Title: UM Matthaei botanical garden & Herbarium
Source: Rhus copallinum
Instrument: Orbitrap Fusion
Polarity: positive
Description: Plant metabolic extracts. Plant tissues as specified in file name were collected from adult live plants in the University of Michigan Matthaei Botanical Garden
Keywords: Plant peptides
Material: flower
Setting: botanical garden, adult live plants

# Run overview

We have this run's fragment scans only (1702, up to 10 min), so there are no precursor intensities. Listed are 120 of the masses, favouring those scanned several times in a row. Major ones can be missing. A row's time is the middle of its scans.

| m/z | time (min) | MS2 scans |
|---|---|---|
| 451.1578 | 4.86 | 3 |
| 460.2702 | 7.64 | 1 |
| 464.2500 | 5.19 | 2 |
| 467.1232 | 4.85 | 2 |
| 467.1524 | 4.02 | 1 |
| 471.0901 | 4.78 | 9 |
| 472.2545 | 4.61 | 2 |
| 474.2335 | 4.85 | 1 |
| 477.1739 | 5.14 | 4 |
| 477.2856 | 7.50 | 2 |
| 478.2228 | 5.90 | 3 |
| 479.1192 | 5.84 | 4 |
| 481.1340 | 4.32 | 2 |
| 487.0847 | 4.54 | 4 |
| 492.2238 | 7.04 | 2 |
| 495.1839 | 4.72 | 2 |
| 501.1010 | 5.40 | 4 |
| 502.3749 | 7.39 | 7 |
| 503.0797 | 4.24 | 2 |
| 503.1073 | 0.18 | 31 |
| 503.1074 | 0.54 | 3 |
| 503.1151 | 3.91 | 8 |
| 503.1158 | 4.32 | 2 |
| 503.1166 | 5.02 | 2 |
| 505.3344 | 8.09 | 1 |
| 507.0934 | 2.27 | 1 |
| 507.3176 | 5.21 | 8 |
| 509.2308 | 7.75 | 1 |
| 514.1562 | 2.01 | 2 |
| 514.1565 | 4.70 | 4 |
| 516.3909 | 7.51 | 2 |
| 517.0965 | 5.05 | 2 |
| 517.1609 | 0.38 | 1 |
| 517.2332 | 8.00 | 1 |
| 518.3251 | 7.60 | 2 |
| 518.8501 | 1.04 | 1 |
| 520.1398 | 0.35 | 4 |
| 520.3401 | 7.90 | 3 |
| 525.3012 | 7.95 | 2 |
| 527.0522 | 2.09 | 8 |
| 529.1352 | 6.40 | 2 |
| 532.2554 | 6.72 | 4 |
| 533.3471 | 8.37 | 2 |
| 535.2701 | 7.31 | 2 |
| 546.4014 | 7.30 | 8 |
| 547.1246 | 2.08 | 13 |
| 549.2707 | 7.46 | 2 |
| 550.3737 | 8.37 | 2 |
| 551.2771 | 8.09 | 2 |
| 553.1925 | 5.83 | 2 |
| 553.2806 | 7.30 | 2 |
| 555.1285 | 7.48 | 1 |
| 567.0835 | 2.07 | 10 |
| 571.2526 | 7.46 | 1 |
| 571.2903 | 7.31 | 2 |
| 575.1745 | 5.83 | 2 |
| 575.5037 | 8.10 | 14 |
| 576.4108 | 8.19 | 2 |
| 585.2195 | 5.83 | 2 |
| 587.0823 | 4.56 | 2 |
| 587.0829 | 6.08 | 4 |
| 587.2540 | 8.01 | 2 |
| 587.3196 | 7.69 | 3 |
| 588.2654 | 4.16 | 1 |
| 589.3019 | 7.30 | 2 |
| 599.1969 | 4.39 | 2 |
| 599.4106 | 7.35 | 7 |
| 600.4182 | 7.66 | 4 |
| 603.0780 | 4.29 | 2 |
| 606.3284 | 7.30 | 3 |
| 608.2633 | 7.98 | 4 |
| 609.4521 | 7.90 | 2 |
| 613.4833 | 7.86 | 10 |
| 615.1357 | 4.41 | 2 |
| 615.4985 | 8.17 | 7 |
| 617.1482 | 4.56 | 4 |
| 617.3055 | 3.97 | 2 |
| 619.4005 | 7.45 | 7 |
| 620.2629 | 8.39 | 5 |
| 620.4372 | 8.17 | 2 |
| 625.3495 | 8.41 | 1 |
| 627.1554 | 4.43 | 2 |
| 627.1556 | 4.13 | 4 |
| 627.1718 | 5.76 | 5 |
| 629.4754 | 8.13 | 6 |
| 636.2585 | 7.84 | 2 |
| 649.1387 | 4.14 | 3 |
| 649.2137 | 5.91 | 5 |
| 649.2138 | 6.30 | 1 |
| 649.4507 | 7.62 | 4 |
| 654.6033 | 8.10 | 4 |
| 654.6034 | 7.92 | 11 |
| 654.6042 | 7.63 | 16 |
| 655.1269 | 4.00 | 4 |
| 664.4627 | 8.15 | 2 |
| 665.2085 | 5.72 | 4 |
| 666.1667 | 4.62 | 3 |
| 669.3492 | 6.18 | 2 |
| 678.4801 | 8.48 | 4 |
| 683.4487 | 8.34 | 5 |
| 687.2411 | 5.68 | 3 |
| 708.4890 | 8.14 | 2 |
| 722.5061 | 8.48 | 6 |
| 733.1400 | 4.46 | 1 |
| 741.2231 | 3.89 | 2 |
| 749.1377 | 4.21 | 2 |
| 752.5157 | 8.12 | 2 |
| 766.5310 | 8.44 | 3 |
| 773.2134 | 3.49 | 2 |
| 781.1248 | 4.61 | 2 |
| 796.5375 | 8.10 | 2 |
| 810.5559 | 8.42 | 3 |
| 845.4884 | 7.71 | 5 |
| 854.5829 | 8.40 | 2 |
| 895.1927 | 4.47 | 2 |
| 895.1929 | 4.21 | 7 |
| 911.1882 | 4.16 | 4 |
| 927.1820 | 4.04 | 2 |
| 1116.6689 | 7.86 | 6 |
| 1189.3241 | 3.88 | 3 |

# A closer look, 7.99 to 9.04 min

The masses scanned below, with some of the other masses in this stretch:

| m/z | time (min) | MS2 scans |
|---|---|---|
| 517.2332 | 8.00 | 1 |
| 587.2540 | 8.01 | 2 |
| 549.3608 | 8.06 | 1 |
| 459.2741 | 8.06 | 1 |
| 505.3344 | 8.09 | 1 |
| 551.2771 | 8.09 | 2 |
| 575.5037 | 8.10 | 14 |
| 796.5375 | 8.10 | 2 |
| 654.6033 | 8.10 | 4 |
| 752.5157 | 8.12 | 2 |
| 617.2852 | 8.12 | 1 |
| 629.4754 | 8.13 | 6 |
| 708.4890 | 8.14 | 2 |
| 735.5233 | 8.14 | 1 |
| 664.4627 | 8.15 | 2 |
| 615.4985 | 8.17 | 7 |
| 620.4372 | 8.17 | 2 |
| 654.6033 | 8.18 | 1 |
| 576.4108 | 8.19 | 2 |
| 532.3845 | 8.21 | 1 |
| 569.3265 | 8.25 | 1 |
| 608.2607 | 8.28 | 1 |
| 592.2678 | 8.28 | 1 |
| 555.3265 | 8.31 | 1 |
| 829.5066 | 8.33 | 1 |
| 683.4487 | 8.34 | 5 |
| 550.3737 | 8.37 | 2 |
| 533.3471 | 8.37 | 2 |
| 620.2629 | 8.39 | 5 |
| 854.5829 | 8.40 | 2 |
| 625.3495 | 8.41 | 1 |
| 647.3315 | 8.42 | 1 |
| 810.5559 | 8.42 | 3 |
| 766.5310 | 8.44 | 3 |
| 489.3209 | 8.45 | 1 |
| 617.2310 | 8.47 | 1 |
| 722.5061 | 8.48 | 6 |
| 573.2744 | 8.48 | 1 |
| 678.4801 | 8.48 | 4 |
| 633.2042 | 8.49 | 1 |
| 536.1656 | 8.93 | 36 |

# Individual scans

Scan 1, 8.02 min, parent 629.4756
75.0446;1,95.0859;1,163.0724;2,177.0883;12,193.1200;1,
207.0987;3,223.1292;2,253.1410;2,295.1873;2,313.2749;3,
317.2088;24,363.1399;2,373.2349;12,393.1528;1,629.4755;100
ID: Best ion formula, uncertain: C37H66NaO6+.
Peak assignments: m/z 75.0446 C3H7O2+; m/z 95.0859 C7H11+; m/z 163.0724 C8H12NaO2+; m/z 177.0883 C9H14NaO2+; m/z 193.1200 C10H18NaO2+; m/z 207.0987 C10H16NaO3+; m/z 253.1410 C12H22NaO4+; m/z 295.1873 C15H28NaO4+; m/z 313.2749 C19H37O3+; m/z 317.2088 C18H30NaO3+; m/z 373.2349 C21H34NaO4+; m/z 629.4755 precursor

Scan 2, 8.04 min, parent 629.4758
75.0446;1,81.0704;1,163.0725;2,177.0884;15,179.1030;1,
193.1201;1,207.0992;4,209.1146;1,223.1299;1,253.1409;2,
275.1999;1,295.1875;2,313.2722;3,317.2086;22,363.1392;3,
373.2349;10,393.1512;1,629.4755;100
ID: Best ion formula, uncertain: C37H66NaO6+.
Peak assignments: m/z 75.0446 C3H7O2+; m/z 81.0704 C6H9+; m/z 163.0725 C8H12NaO2+; m/z 177.0884 C9H14NaO2+; m/z 193.1201 C10H18NaO2+; m/z 207.0992 C10H16NaO3+; m/z 209.1146 C10H18NaO3+; m/z 223.1299 C11H20NaO3+; m/z 253.1409 C12H22NaO4+; m/z 295.1875 C15H28NaO4+; m/z 317.2086 C18H30NaO3+; m/z 373.2349 C21H34NaO4+; m/z 629.4755 precursor

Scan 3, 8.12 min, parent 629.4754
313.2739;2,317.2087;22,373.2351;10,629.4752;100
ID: Best ion formula, uncertain: C37H66NaO6+.
Peak assignments: m/z 313.2739 C19H37O3+; m/z 317.2087 C18H30NaO3+; m/z 373.2351 C21H34NaO4+; m/z 629.4752 precursor

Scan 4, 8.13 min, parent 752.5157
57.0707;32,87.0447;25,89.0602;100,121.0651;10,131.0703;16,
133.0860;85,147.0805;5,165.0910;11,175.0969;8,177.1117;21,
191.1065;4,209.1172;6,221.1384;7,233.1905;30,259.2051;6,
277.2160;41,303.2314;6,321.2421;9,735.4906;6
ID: Likely CC(C)(C)CC(C)(C)c1ccc(OCCOCCOCCOCCOCCOCCOCCOCCOCCOCCOCCOCCO)cc1 (C38H70O13, [M+NH4]+).
Peak assignments: m/z 57.0707 C4H9+ (*C(C)(C)C); m/z 87.0447 C4H7O2+; m/z 89.0602 C4H9O2+ (*CCOCCO); m/z 121.0651 C8H9O+; m/z 131.0703 C6H11O3+; m/z 133.0860 C6H13O3+ (*CCOCCOCCO); m/z 147.0805 C10H11O+; m/z 165.0910 C10H13O2+; m/z 175.0969 C8H15O4+; m/z 177.1117 C8H17O4+ (*CCOCCOCCOCCO); m/z 191.1065 C12H15O2+; m/z 209.1172 C12H17O3+; m/z 221.1384 C10H21O5+ (*CCOCCOCCOCCOCCO); m/z 233.1905 C16H25O+ (*CCOc1ccc(C(C)(C)CC(C)(C)C)cc1); m/z 259.2051 C18H27O+; m/z 277.2160 C18H29O2+ (*CCOCCOc1ccc(C(C)(C)CC(C)(C)C)cc1); m/z 303.2314 C20H31O2+; m/z 321.2421 C20H33O3+ (*CCOCCOCCOc1ccc(C(C)(C)CC(C)(C)C)cc1); m/z 735.4906 C38H71O13+ (NH3 lost)
Possible structures for C38H70O13 [M+NH4]+ (probability): CC(C)(C)CC(C)(C)c1ccc(OCCOCCOCCOCCOCCOCCOCCOCCOCCOCCOCCOCCO)cc1, p=0.73; CCCCCCCCc1ccc(OCCOCCOCCOCCOCCOCCOCCOCCOCCOCCOCCOCCO)cc1, p=0.04; not listed, p=0.23

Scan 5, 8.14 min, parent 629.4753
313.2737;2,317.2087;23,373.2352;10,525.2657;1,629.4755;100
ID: Best ion formula, uncertain: C37H66NaO6+.
Peak assignments: m/z 313.2737 C19H37O3+; m/z 317.2087 C18H30NaO3+; m/z 373.2352 C21H34NaO4+; m/z 629.4755 precursor

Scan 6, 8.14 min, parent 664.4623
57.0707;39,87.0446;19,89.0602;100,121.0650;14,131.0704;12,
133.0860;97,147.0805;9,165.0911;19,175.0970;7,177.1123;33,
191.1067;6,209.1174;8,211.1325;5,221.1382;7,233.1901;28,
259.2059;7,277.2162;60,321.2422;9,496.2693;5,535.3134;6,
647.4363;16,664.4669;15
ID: Level 3: related to the [M+NH4]+ ion of Nonoxynol-9, CCCCCCCCCc1ccc(OCCOCCOCCOCCOCCOCCOCCOCCOCCO)cc1, with +CH2O (+30.0106 Da). So [M+NH4]+ of C34H62O11. The link is tentative.
Peak assignments: m/z 57.0707 C4H9+; m/z 87.0446 C4H7O2+; m/z 89.0602 C4H9O2+; m/z 121.0650 C8H9O+; m/z 131.0704 C6H11O3+; m/z 133.0860 C6H13O3+; m/z 147.0805 C10H11O+; m/z 165.0911 C10H13O2+; m/z 175.0970 C8H15O4+; m/z 177.1123 C8H17O4+; m/z 191.1067 C12H15O2+; m/z 209.1174 C12H17O3+; m/z 211.1325 C12H19O3+; m/z 221.1382 C10H21O5+; m/z 277.2162 C18H29O2+; m/z 321.2422 C20H33O3+; m/z 647.4363 C34H63O11+ (NH3 lost); m/z 664.4669 precursor

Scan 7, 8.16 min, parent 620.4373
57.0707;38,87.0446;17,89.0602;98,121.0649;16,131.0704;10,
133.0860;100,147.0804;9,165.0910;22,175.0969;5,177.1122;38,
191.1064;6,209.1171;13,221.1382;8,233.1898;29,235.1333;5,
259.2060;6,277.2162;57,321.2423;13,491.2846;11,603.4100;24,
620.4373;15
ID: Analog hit: Nonoxynol-9 | CCCCCCCCCc1ccc(OCCOCCOCCOCCOCCOCCOCCOCCOCCO)cc1 | [M+NH4]+ | delta -14.0157 | -CH2. Ion C32H62NO10+, neutral C32H58O10. Suggests one CH2 fewer (demethylated form or lower homolog). The formula is firmer than the structure.
Peak assignments: m/z 57.0707 C4H9+; m/z 87.0446 C4H7O2+; m/z 89.0602 C4H9O2+; m/z 121.0649 C8H9O+; m/z 131.0704 C6H11O3+; m/z 133.0860 C6H13O3+; m/z 147.0804 C10H11O+; m/z 165.0910 C10H13O2+; m/z 175.0969 C8H15O4+; m/z 177.1122 C8H17O4+; m/z 191.1064 C12H15O2+; m/z 209.1171 C12H17O3+; m/z 221.1382 C10H21O5+; m/z 233.1898 C16H25O+; m/z 259.2060 C18H27O+; m/z 277.2162 C18H29O2+; m/z 321.2423 C20H33O3+; m/z 491.2846 C24H43O10+ (C8H19N lost); m/z 603.4100 C32H59O10+ (NH3 lost); m/z 620.4373 precursor

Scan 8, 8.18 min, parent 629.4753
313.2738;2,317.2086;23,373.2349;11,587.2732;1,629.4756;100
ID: Best ion formula, uncertain: C37H66NaO6+.
Peak assignments: m/z 313.2738 C19H37O3+; m/z 317.2086 C18H30NaO3+; m/z 373.2349 C21H34NaO4+; m/z 629.4756 precursor

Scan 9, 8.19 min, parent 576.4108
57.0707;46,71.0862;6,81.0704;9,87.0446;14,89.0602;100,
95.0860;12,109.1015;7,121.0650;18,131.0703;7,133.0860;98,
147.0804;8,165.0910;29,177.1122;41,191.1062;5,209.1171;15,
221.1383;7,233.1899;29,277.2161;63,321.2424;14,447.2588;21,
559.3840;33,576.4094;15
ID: [M+NH4]+ of C30H54O9; best candidate, uncertain: Anapoe-X-114, CC(C)(C)CC(C)(C)c1ccc(OCCOCCOCCOCCOCCOCCOCCOCCO)cc1.
Peak assignments: m/z 57.0707 C4H9+; m/z 71.0862 C5H11+; m/z 81.0704 C6H9+; m/z 87.0446 C4H7O2+; m/z 89.0602 C4H9O2+; m/z 95.0860 C7H11+; m/z 109.1015 C8H13+; m/z 121.0650 C8H9O+; m/z 131.0703 C6H11O3+; m/z 133.0860 C6H13O3+; m/z 147.0804 C10H11O+; m/z 165.0910 C10H13O2+; m/z 177.1122 C8H17O4+; m/z 191.1062 C12H15O2+; m/z 209.1171 C12H17O3+; m/z 221.1383 C10H21O5+; m/z 233.1899 C16H25O+; m/z 277.2161 C18H29O2+; m/z 447.2588 C22H39O9+ (C8H19N lost); m/z 559.3840 C30H55O9+ (NH3 lost); m/z 576.4094 precursor
Possible structures for C30H54O9 [M+NH4]+ (probability): Anapoe-X-114, CC(C)(C)CC(C)(C)c1ccc(OCCOCCOCCOCCOCCOCCOCCOCCO)cc1, p=0.53; CCCCCCCCc1ccc(OCCOCCOCCOCCOCCOCCOCCOCCO)cc1, p=0.11; not listed, p=0.36

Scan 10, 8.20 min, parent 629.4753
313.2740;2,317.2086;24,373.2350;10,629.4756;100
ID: Best ion formula, uncertain: C37H66NaO6+.
Peak assignments: m/z 313.2740 C19H37O3+; m/z 317.2086 C18H30NaO3+; m/z 373.2350 C21H34NaO4+; m/z 629.4756 precursor

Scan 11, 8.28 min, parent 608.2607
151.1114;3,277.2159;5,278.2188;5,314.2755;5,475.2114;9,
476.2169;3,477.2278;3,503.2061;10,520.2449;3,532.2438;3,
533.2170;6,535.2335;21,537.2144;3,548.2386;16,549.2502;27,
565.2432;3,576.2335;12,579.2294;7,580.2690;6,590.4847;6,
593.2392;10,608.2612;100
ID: Mass differences fit CH4O to 576.2335, C2H4O2 to 548.2386. Formula: undetermined. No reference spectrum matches.

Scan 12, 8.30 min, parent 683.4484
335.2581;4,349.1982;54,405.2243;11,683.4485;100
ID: Ion C39H64NaO8+, likely [M+Na]+ of C39H64O8; structure open.
Peak assignments: m/z 335.2581 C21H35O3+; m/z 349.1982 C18H30NaO5+; m/z 405.2243 C21H34NaO6+; m/z 683.4485 precursor
Possible structures for C39H64O8 [M+Na]+ (probability): CCC=CCC=CCC=CCCCCCCCC(=O)OCC(O)COC(=O)CC=CCC1C(O)CC(O)C1C=CC(O)CCCCC (in silico), p=0.08; CCC=CCC=CCC=CCCCCCCCC(=O)OC(CO)COC(=O)CC=CCC1C(O)CC(O)C1C=CC(O)CCCCC (in silico), p=0.07; CCC=CCC=CCC=CCCCCCCCC(=O)OCC(CO)OC(=O)CC=CCC1C(O)CC(O)C1C=CC(O)CCCCC (in silico), p=0.03; not listed, p=0.82

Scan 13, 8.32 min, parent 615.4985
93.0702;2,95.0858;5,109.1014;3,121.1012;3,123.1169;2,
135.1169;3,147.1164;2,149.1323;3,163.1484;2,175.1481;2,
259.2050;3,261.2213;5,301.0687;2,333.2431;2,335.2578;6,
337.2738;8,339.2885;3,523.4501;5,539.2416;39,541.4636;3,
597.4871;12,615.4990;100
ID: Composition C39H67O5+; not identified further.
Peak assignments: m/z 93.0702 C7H9+; m/z 95.0858 C7H11+; m/z 109.1014 C8H13+; m/z 121.1012 C9H13+; m/z 123.1169 C9H15+; m/z 135.1169 C10H15+; m/z 147.1164 C11H15+; m/z 149.1323 C11H17+; m/z 163.1484 C12H19+; m/z 175.1481 C13H19+; m/z 259.2050 C18H27O+; m/z 261.2213 C18H29O+; m/z 333.2431 C21H33O3+; m/z 335.2578 C21H35O3+; m/z 337.2738 C21H37O3+; m/z 339.2885 C21H39O3+; m/z 523.4501 C36H59O2+ (C3H8O3 lost); m/z 541.4636 C36H61O3+ (C3H6O2 lost); m/z 597.4871 C39H65O4+ (H2O lost); m/z 615.4990 precursor

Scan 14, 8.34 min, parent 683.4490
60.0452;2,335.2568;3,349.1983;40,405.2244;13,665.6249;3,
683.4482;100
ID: Ion C39H64NaO8+, likely [M+Na]+ of C39H64O8; structure open.
Peak assignments: m/z 349.1983 C18H30NaO5+; m/z 405.2244 C21H34NaO6+; m/z 683.4482 precursor
Possible structures for C39H64O8 [M+Na]+ (probability): CCC=CCC=CCC=CCCCCCCCC(=O)OCC(O)COC(=O)CC=CCC1C(O)CC(O)C1C=CC(O)CCCCC (in silico), p=0.08; CCC=CCC=CCC=CCCCCCCCC(=O)OC(CO)COC(=O)CC=CCC1C(O)CC(O)C1C=CC(O)CCCCC (in silico), p=0.07; CCC=CCC=CCC=CCCCCCCCC(=O)OCC(CO)OC(=O)CC=CCC1C(O)CC(O)C1C=CC(O)CCCCC (in silico), p=0.03; not listed, p=0.82

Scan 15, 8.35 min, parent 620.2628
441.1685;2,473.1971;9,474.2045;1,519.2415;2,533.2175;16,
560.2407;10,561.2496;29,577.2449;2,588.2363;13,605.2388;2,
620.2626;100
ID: Mass differences fit CH4O to 588.2363, C2H4O2 to 560.2407. Formula: undetermined. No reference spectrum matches.

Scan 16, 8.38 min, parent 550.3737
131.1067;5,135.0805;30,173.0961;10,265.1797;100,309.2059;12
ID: [M+NH4]+ of C31H48O7; best candidate, uncertain: CCCCOCCOCC(O)COc1ccc(C(C)(C)c2ccc(OCC(O)COCCCC)cc2)cc1.
Peak assignments: m/z 131.1067 C7H15O2+; m/z 135.0805 C9H11O+; m/z 173.0961 C12H13O+; m/z 265.1797 C16H25O3+; m/z 309.2059 C18H29O4+
Possible structures for C31H48O7 [M+NH4]+ (probability): CCCCOCCOCC(O)COc1ccc(C(C)(C)c2ccc(OCC(O)COCCCC)cc2)cc1, p=0.65; CC(C)COCCOCC(O)COc1ccc(C(C)(C)c2ccc(OCC(O)COCC(C)C)cc2)cc1 (in silico), p=0.03; not listed, p=0.32

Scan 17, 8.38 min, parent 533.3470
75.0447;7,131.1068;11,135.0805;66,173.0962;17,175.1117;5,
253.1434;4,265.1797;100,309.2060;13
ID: Elutes with scan 16, and the two masses fit one molecule, C31H48O7, as [M+NH4]+ there and [M+H]+ here. Likely CCCCOCCOCC(O)COc1ccc(C(C)(C)c2ccc(OCC(O)COCCCC)cc2)cc1 (C31H48O7, [M+H]+).
Peak assignments: m/z 75.0447 C3H7O2+; m/z 131.1068 C7H15O2+; m/z 135.0805 C9H11O+; m/z 173.0962 C12H13O+; m/z 175.1117 C12H15O+; m/z 253.1434 C14H21O4+; m/z 265.1797 C16H25O3+ (*C(C)(C)c1ccc(OCC(O)COCCCC)cc1); m/z 309.2060 C18H29O4+ (*C(C)(C)c1ccc(OCC(O)COCCOCCCC)cc1)
Possible structures for C31H48O7 [M+H]+ (probability): CCCCOCCOCC(O)COc1ccc(C(C)(C)c2ccc(OCC(O)COCCCC)cc2)cc1, p=0.74; not listed, p=0.26

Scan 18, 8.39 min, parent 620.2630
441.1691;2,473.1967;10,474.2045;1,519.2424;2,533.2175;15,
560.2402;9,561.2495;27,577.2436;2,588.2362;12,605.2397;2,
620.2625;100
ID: Mass differences fit CH4O to 588.2362, C2H4O2 to 560.2402. Formula: undetermined. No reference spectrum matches.

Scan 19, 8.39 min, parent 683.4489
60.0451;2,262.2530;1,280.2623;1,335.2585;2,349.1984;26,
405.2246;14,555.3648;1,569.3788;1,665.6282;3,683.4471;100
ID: Ion C39H64NaO8+, likely [M+Na]+ of C39H64O8; structure open.
Peak assignments: m/z 335.2585 C21H35O3+; m/z 349.1984 C18H30NaO5+; m/z 405.2246 C21H34NaO6+; m/z 555.3648 C32H52NaO6+ (C7H12O2 lost); m/z 569.3788 C33H54NaO6+ (C6H10O2 lost); m/z 683.4471 precursor
Possible structures for C39H64O8 [M+Na]+ (probability): CCC=CCC=CCC=CCCCCCCCC(=O)OCC(O)COC(=O)CC=CCC1C(O)CC(O)C1C=CC(O)CCCCC (in silico), p=0.08; CCC=CCC=CCC=CCCCCCCCC(=O)OC(CO)COC(=O)CC=CCC1C(O)CC(O)C1C=CC(O)CCCCC (in silico), p=0.07; CCC=CCC=CCC=CCCCCCCCC(=O)OCC(CO)OC(=O)CC=CCC1C(O)CC(O)C1C=CC(O)CCCCC (in silico), p=0.03; not listed, p=0.82

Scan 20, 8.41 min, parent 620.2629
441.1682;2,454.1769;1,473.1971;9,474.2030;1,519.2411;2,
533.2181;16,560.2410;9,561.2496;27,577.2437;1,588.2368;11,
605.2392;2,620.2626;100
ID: Mass differences fit CH4O to 588.2368, C2H4O2 to 560.2410. Ranked ion formulas (unconfirmed): C38H38NO7+, score 0.23. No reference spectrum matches.

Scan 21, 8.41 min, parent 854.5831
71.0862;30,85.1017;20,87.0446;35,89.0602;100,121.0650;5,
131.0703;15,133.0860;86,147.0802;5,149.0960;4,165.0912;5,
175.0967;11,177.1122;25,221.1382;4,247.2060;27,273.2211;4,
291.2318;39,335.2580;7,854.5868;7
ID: [M+NH4]+ of C43H80O15; a weak lead is CCCCCCCCCc1ccc(OCCOCCOCCOCCOCCOCCOCCOCCOCCOCCOCCOCCOCCOCCO)cc1 or something close to it. Likely class: Phenol ethers.
Peak assignments: m/z 71.0862 C5H11+; m/z 85.1017 C6H13+; m/z 87.0446 C4H7O2+; m/z 89.0602 C4H9O2+; m/z 121.0650 C8H9O+; m/z 131.0703 C6H11O3+; m/z 133.0860 C6H13O3+; m/z 147.0802 C10H11O+; m/z 149.0960 C10H13O+; m/z 165.0912 C10H13O2+; m/z 175.0967 C8H15O4+; m/z 177.1122 C8H17O4+; m/z 221.1382 C10H21O5+; m/z 247.2060 C17H27O+; m/z 273.2211 C19H29O+; m/z 291.2318 C19H31O2+; m/z 335.2580 C21H35O3+; m/z 854.5868 precursor
Possible structures for C43H80O15 [M+NH4]+ (probability): CCCCCCCCCc1ccc(OCCOCCOCCOCCOCCOCCOCCOCCOCCOCCOCCOCCOCCOCCO)cc1, p=0.33; CCC(C)CCC(CC)c1ccc(OCCOCCOCCOCCOCCOCCOCCOCCOCCOCCOCCOCCOCCOCCO)cc1, p=0.06; CCCCCCC(C)(C)c1ccc(OCCOCCOCCOCCOCCOCCOCCOCCOCCOCCOCCOCCOCCOCCO)cc1, p=0.04; not listed, p=0.57

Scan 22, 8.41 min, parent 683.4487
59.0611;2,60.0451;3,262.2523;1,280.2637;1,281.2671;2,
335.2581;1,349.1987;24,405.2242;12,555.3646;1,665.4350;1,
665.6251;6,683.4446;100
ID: Small ions: 60.0451 C2H6NO+, 59.0611 C2H7N2+. Formula: undetermined. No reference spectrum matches.

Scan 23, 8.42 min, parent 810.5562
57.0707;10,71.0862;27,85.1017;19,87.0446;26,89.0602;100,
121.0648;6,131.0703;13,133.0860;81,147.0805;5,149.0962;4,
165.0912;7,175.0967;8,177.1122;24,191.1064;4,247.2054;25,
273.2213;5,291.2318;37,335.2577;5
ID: [M+NH4]+ of C41H76O14; a weak lead is CCCCCCCCCc1ccc(OCCOCCOCCOCCOCCOCCOCCOCCOCCOCCOCCOCCOCCO)cc1 or something close to it.
Peak assignments: m/z 57.0707 C4H9+; m/z 71.0862 C5H11+; m/z 85.1017 C6H13+; m/z 87.0446 C4H7O2+; m/z 89.0602 C4H9O2+; m/z 121.0648 C8H9O+; m/z 131.0703 C6H11O3+; m/z 133.0860 C6H13O3+; m/z 147.0805 C10H11O+; m/z 149.0962 C10H13O+; m/z 165.0912 C10H13O2+; m/z 175.0967 C8H15O4+; m/z 177.1122 C8H17O4+; m/z 191.1064 C12H15O2+; m/z 247.2054 C17H27O+; m/z 273.2213 C19H29O+; m/z 291.2318 C19H31O2+; m/z 335.2577 C21H35O3+
Possible structures for C41H76O14 [M+NH4]+ (probability): CCCCCCCCCc1ccc(OCCOCCOCCOCCOCCOCCOCCOCCOCCOCCOCCOCCOCCO)cc1, p=0.23; CCCCCCC(C)(C)c1ccc(OCCOCCOCCOCCOCCOCCOCCOCCOCCOCCOCCOCCOCCO)cc1, p=0.05; CCC(C)CCC(CC)c1ccc(OCCOCCOCCOCCOCCOCCOCCOCCOCCOCCOCCOCCOCCO)cc1, p=0.05; CCCCCC(C)(CC)c1ccc(OCCOCCOCCOCCOCCOCCOCCOCCOCCOCCOCCOCCOCCO)cc1, p=0.03; not listed, p=0.64

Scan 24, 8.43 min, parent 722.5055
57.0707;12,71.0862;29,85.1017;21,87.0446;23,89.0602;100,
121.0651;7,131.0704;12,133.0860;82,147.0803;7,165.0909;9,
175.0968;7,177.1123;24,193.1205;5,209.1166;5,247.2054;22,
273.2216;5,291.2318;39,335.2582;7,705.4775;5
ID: [M+NH4]+ of C37H68O12; a weak lead is CCCCCCCCCc1ccc(OCCOCCOCCOCCOCCOCCOCCOCCOCCOCCOCCO)cc1 or something close to it.
Peak assignments: m/z 57.0707 C4H9+; m/z 71.0862 C5H11+; m/z 85.1017 C6H13+; m/z 87.0446 C4H7O2+; m/z 89.0602 C4H9O2+; m/z 121.0651 C8H9O+; m/z 131.0704 C6H11O3+; m/z 133.0860 C6H13O3+; m/z 147.0803 C10H11O+; m/z 165.0909 C10H13O2+; m/z 175.0968 C8H15O4+; m/z 177.1123 C8H17O4+; m/z 209.1166 C12H17O3+; m/z 247.2054 C17H27O+; m/z 273.2216 C19H29O+; m/z 291.2318 C19H31O2+; m/z 335.2582 C21H35O3+; m/z 705.4775 C37H69O12+ (NH3 lost)
Possible structures for C37H68O12 [M+NH4]+ (probability): CCCCCCCCCc1ccc(OCCOCCOCCOCCOCCOCCOCCOCCOCCOCCOCCO)cc1, p=0.37; CCCCCCC(C)(C)c1ccc(OCCOCCOCCOCCOCCOCCOCCOCCOCCOCCOCCO)cc1, p=0.11; CCC(C)CCC(CC)c1ccc(OCCOCCOCCOCCOCCOCCOCCOCCOCCOCCOCCO)cc1, p=0.06; not listed, p=0.46

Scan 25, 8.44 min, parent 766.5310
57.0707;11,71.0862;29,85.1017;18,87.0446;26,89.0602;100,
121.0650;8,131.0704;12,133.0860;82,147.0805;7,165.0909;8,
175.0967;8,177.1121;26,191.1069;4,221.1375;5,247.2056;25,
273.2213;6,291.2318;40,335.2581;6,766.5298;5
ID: [M+NH4]+ of C39H72O13; a weak lead is CCCCCCCCCc1ccc(OCCOCCOCCOCCOCCOCCOCCOCCOCCOCCOCCOCCO)cc1 or something close to it.
Peak assignments: m/z 57.0707 C4H9+; m/z 71.0862 C5H11+; m/z 85.1017 C6H13+; m/z 87.0446 C4H7O2+; m/z 89.0602 C4H9O2+; m/z 121.0650 C8H9O+; m/z 131.0704 C6H11O3+; m/z 133.0860 C6H13O3+; m/z 147.0805 C10H11O+; m/z 165.0909 C10H13O2+; m/z 175.0967 C8H15O4+; m/z 177.1121 C8H17O4+; m/z 191.1069 C12H15O2+; m/z 221.1375 C10H21O5+; m/z 247.2056 C17H27O+; m/z 273.2213 C19H29O+; m/z 291.2318 C19H31O2+; m/z 335.2581 C21H35O3+; m/z 766.5298 precursor
Possible structures for C39H72O13 [M+NH4]+ (probability): CCCCCCCCCc1ccc(OCCOCCOCCOCCOCCOCCOCCOCCOCCOCCOCCOCCO)cc1, p=0.33; CCCCCCC(C)(C)c1ccc(OCCOCCOCCOCCOCCOCCOCCOCCOCCOCCOCCOCCO)cc1, p=0.04; not listed, p=0.63

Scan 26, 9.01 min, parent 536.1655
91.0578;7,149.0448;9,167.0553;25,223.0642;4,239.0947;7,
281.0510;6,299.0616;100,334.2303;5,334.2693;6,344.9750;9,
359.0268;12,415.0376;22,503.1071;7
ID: Reads as siloxane background ion.

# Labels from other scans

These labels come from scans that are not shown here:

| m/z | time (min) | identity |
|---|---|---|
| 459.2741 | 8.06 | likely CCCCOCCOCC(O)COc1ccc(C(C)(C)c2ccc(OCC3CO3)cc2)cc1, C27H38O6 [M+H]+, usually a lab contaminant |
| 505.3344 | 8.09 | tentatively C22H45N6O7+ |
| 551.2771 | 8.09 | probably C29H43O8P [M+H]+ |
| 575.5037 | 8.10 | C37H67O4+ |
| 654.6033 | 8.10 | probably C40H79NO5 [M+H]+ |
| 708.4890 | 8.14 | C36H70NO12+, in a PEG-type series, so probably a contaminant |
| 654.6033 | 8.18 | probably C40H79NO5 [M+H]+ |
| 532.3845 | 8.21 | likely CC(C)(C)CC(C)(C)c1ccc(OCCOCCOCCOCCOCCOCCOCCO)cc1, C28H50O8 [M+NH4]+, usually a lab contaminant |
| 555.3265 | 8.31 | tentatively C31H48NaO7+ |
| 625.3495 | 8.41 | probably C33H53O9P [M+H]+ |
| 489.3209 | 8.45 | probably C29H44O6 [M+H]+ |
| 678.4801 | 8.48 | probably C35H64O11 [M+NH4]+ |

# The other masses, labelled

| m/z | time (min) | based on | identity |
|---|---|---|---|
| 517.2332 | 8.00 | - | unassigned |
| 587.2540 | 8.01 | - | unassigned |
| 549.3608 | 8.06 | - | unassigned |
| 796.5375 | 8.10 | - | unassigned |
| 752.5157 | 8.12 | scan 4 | likely CC(C)(C)CC(C)(C)c1ccc(OCCOCCOCCOCCOCCOCCOCCOCCOCCOCCOCCOCCO)cc1, C38H70O13 [M+NH4]+, usually a lab contaminant |
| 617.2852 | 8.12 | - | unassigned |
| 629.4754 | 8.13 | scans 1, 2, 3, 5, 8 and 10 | tentatively C37H66NaO6+ |
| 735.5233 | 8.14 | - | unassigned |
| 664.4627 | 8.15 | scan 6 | probably C34H62O11 [M+NH4]+, in a PEG-type series, so probably a contaminant |
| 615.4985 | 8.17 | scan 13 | C39H67O5+ |
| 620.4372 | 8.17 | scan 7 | probably C32H58O10 [M+NH4]+, in a PEG-type series, so probably a contaminant |
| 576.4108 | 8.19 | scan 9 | tentatively Anapoe-X-114, C30H54O9 [M+NH4]+, usually a lab contaminant |
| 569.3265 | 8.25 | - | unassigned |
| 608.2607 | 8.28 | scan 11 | unassigned |
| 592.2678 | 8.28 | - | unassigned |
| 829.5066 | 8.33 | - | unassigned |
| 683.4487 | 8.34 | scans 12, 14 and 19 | probably C39H64O8 [M+Na]+ |
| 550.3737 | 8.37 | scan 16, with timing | probably [M+NH4]+ of the molecule that gives 533.3471 (C31H48O7), usually a lab contaminant |
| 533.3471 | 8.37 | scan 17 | likely CCCCOCCOCC(O)COc1ccc(C(C)(C)c2ccc(OCC(O)COCCCC)cc2)cc1, C31H48O7 [M+H]+, usually a lab contaminant |
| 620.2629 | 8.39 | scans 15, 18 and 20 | unassigned |
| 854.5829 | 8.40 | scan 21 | tentatively CCCCCCCCCc1ccc(OCCOCCOCCOCCOCCOCCOCCOCCOCCOCCOCCOCCOCCOCCO)cc1 or an isomer, C43H80O15 [M+NH4]+, usually a lab contaminant |
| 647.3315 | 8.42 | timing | probably [M+Na]+ of the molecule that gives 625.3495 (C33H53O9P) |
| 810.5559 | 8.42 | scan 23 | tentatively CCCCCCCCCc1ccc(OCCOCCOCCOCCOCCOCCOCCOCCOCCOCCOCCOCCOCCO)cc1 or an isomer, C41H76O14 [M+NH4]+, usually a lab contaminant |
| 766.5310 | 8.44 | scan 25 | tentatively CCCCCCCCCc1ccc(OCCOCCOCCOCCOCCOCCOCCOCCOCCOCCOCCOCCO)cc1 or an isomer, C39H72O13 [M+NH4]+, usually a lab contaminant |
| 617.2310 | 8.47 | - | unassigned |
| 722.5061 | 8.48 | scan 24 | tentatively CCCCCCCCCc1ccc(OCCOCCOCCOCCOCCOCCOCCOCCOCCOCCOCCO)cc1 or an isomer, C37H68O12 [M+NH4]+, usually a lab contaminant |
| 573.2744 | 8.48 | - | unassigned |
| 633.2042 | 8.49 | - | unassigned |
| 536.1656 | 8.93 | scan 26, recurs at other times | probably a siloxane background ion (perhaps background, or a peak's tail) |

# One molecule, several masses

- At 8.37 min, 2 masses probably come from one molecule, likely CCCCOCCOCC(O)COc1ccc(C(C)(C)c2ccc(OCC(O)COCCCC)cc2)cc1 (C31H48O7), usually a lab contaminant: 533.3471 [M+H]+ and 550.3737 [M+NH4]+.
- At 8.41 min, 2 masses probably come from one molecule, C33H53O9P: 625.3495 [M+H]+ and 647.3315 [M+Na]+.